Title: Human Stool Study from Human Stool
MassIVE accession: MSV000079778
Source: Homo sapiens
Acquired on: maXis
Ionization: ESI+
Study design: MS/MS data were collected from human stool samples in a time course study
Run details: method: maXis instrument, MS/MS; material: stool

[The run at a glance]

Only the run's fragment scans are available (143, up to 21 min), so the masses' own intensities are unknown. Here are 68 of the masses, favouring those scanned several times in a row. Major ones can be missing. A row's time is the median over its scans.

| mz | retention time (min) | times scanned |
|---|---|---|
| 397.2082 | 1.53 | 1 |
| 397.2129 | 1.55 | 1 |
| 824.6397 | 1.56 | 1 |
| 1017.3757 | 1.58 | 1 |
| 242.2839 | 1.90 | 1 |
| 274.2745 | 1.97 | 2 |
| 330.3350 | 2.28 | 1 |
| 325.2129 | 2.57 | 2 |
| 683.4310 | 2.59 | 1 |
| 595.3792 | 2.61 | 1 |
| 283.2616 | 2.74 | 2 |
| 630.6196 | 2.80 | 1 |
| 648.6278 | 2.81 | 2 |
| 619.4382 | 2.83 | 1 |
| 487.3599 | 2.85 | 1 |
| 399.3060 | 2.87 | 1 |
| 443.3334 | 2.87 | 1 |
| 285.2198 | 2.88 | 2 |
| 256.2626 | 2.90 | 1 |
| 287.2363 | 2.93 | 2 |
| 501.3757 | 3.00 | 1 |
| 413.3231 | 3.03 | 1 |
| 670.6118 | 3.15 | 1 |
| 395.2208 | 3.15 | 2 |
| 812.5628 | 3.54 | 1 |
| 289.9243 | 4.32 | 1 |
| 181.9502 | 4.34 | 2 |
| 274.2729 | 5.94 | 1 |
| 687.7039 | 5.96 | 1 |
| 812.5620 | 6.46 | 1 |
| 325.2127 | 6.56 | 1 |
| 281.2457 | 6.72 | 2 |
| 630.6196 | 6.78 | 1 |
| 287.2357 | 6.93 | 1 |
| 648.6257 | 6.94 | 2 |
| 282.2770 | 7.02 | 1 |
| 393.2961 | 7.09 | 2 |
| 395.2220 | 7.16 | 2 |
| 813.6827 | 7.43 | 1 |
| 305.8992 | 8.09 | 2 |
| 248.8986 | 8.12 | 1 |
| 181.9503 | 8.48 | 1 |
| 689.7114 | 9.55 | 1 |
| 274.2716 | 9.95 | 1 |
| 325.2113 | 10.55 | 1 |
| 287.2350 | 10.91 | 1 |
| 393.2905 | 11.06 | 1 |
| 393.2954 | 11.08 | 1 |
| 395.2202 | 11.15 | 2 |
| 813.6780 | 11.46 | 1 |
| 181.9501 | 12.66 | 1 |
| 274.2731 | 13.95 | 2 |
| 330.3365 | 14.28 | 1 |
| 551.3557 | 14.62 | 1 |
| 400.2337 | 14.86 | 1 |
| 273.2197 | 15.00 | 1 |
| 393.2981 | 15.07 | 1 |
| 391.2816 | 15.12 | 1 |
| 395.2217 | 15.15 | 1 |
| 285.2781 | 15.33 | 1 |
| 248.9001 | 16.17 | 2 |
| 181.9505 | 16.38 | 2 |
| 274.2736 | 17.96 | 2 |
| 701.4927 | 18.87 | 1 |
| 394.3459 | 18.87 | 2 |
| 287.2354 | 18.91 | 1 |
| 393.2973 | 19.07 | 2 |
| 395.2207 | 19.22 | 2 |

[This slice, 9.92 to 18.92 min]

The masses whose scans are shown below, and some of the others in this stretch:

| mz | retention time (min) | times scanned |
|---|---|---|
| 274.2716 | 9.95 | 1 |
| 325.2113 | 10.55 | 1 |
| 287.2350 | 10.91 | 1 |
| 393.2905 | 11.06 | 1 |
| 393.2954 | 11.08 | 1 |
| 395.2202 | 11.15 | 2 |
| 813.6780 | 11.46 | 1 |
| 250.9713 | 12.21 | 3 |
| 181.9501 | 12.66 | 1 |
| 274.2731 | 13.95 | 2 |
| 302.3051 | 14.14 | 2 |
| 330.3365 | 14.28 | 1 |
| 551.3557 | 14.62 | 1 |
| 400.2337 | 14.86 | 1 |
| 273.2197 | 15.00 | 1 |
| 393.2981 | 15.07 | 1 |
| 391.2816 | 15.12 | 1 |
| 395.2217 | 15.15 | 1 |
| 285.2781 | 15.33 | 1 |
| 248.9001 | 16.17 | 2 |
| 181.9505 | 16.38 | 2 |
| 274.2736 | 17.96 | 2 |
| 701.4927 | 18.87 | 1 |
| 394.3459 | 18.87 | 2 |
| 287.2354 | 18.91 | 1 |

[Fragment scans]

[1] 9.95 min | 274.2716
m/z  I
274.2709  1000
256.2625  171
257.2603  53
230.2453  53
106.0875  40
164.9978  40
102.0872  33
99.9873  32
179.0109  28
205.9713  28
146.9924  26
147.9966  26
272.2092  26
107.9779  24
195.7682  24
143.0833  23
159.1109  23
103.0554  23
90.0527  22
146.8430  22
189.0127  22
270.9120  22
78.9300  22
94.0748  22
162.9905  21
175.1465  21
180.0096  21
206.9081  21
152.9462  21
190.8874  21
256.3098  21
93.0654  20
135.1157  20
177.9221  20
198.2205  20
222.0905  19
Ion formula probably C16H36NO2+. A better scan would help confirm this.

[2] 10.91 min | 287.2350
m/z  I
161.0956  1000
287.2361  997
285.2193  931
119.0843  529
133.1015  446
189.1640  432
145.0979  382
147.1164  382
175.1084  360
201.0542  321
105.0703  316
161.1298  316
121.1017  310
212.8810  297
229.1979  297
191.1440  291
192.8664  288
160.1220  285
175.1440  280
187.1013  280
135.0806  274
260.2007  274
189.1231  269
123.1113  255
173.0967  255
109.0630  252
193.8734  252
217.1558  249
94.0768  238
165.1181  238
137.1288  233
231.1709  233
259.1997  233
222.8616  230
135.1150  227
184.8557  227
Ion formula probably C20H31O+.

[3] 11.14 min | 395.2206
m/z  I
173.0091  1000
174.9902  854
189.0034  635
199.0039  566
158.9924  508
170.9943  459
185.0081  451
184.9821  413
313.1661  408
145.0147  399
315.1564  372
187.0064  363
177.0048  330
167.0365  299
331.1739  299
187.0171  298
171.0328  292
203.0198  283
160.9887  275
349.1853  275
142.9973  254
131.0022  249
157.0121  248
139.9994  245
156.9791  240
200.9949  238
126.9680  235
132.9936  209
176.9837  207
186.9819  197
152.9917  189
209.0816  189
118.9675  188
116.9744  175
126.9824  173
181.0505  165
Likely metal adduct ion. A better scan would help confirm this. (p = 0.57)

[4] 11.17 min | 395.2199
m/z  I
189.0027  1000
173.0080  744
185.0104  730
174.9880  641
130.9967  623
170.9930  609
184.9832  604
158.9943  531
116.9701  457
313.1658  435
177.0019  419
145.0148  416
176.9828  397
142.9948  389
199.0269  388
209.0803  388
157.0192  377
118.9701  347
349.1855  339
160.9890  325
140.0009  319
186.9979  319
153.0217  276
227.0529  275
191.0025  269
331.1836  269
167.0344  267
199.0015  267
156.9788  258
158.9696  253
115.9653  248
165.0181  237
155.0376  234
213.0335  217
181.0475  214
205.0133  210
Likely metal adduct ion. A better scan would help confirm this. (p = 0.50)

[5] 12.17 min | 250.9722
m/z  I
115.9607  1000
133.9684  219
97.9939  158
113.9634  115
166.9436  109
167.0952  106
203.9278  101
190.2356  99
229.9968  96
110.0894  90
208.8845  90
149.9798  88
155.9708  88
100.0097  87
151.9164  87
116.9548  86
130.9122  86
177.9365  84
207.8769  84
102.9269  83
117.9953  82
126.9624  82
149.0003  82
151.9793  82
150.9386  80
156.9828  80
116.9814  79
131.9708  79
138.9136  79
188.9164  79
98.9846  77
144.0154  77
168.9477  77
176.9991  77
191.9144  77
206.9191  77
Ranked ion formulas (unconfirmed): C7H8ClN2O2S2+ 0.12.

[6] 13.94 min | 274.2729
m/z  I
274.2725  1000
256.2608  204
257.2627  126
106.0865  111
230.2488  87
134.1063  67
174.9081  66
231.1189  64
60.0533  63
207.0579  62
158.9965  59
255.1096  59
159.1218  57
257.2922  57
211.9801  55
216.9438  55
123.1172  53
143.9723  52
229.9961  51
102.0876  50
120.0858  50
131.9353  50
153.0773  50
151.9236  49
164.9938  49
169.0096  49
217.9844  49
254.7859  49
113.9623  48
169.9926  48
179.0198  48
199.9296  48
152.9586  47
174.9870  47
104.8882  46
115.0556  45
Ion formula probably C16H36NO2+.

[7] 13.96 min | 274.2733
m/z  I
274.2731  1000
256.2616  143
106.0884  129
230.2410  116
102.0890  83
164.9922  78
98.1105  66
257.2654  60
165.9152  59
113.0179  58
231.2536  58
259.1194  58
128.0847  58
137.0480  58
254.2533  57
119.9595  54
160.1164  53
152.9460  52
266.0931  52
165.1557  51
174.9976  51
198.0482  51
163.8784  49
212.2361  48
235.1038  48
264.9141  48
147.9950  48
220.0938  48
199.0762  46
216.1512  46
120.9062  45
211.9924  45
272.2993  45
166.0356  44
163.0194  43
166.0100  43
Ion formula probably C16H36NO2+.

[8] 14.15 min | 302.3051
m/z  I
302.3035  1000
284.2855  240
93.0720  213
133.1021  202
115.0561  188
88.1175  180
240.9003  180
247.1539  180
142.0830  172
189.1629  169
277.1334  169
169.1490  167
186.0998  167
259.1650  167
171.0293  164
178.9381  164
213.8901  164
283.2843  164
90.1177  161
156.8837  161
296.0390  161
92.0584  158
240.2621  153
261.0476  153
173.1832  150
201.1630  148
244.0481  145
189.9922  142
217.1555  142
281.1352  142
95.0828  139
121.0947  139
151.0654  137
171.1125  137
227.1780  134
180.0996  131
Ion formula probably C18H40NO2+. Some main peaks are unassigned, so the spectrum may be mixed.

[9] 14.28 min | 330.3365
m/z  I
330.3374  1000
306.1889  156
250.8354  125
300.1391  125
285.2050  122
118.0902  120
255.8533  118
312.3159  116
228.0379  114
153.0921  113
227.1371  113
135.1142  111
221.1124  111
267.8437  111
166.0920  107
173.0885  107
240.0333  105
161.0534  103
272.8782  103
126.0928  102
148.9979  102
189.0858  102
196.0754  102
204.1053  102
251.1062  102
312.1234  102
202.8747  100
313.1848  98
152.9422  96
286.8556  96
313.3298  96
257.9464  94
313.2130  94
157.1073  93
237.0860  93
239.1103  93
Ion formula probably C20H44NO2+. A better scan would help confirm this. Some main peaks are unassigned, so the spectrum may be mixed.

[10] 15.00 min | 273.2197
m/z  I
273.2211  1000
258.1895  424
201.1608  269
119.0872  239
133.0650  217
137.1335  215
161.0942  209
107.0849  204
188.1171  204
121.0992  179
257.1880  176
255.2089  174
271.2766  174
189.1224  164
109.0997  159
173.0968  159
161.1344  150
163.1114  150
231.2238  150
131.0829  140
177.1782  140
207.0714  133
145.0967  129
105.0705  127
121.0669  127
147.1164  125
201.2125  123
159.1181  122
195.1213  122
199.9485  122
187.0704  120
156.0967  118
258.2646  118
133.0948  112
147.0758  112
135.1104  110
Ion formula probably C19H29O+. A better scan would help confirm this. Some main peaks are unassigned, so the spectrum may be mixed.

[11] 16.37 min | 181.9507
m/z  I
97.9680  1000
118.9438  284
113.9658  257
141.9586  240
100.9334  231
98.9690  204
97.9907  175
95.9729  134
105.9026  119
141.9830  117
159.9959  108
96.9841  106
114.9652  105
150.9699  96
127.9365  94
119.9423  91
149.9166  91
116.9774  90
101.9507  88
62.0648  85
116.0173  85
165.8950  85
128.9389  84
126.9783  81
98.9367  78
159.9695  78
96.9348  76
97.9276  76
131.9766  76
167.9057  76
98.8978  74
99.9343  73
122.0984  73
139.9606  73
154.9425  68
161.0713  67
Likely inorganic or metal-containing ion. A better scan would help confirm this. (p = 0.78)

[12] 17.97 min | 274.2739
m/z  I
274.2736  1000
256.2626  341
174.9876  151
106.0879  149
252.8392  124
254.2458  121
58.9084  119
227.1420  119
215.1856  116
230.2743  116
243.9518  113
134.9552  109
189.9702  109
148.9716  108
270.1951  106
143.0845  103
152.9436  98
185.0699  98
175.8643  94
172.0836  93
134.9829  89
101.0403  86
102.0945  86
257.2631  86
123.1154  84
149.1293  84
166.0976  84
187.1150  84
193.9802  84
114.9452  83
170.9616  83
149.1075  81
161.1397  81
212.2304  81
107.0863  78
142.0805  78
Ion formula probably C16H36NO2+.

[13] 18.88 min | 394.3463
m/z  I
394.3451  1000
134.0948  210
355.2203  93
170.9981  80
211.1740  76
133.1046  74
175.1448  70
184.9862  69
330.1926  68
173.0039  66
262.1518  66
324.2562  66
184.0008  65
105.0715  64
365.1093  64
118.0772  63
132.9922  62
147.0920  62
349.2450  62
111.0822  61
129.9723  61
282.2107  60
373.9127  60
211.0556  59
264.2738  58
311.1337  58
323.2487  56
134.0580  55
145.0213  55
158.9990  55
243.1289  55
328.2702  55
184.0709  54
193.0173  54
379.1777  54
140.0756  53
Ion formula probably C28H44N+. A better scan would help confirm this.

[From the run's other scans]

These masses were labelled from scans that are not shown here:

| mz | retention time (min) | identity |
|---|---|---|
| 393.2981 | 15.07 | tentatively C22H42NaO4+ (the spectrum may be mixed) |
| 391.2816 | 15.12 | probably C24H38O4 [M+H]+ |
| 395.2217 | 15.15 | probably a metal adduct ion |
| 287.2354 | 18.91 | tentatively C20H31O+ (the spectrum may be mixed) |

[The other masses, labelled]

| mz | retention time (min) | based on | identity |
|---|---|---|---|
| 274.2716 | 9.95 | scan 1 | tentatively C16H36NO2+ |
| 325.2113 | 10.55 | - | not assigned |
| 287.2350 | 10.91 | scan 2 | tentatively C20H31O+ |
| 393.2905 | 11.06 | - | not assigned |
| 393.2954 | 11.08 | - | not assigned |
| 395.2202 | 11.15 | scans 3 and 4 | probably a metal adduct ion |
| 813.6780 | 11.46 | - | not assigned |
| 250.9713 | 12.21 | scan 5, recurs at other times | not assigned (perhaps background, or a peak's tail) |
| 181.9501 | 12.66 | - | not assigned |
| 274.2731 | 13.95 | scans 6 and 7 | tentatively C16H36NO2+ |
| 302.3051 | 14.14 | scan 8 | tentatively C18H40NO2+ (the spectrum may be mixed) |
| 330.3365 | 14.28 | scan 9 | tentatively C20H44NO2+ (the spectrum may be mixed) |
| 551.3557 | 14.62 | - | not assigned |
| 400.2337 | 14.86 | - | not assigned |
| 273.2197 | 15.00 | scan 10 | tentatively C19H29O+ (the spectrum may be mixed) |
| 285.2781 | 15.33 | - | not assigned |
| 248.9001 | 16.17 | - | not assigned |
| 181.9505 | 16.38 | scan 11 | probably an inorganic or metal-containing ion |
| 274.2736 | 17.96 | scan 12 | tentatively C16H36NO2+ |
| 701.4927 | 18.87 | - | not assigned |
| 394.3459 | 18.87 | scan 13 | tentatively C28H44N+ |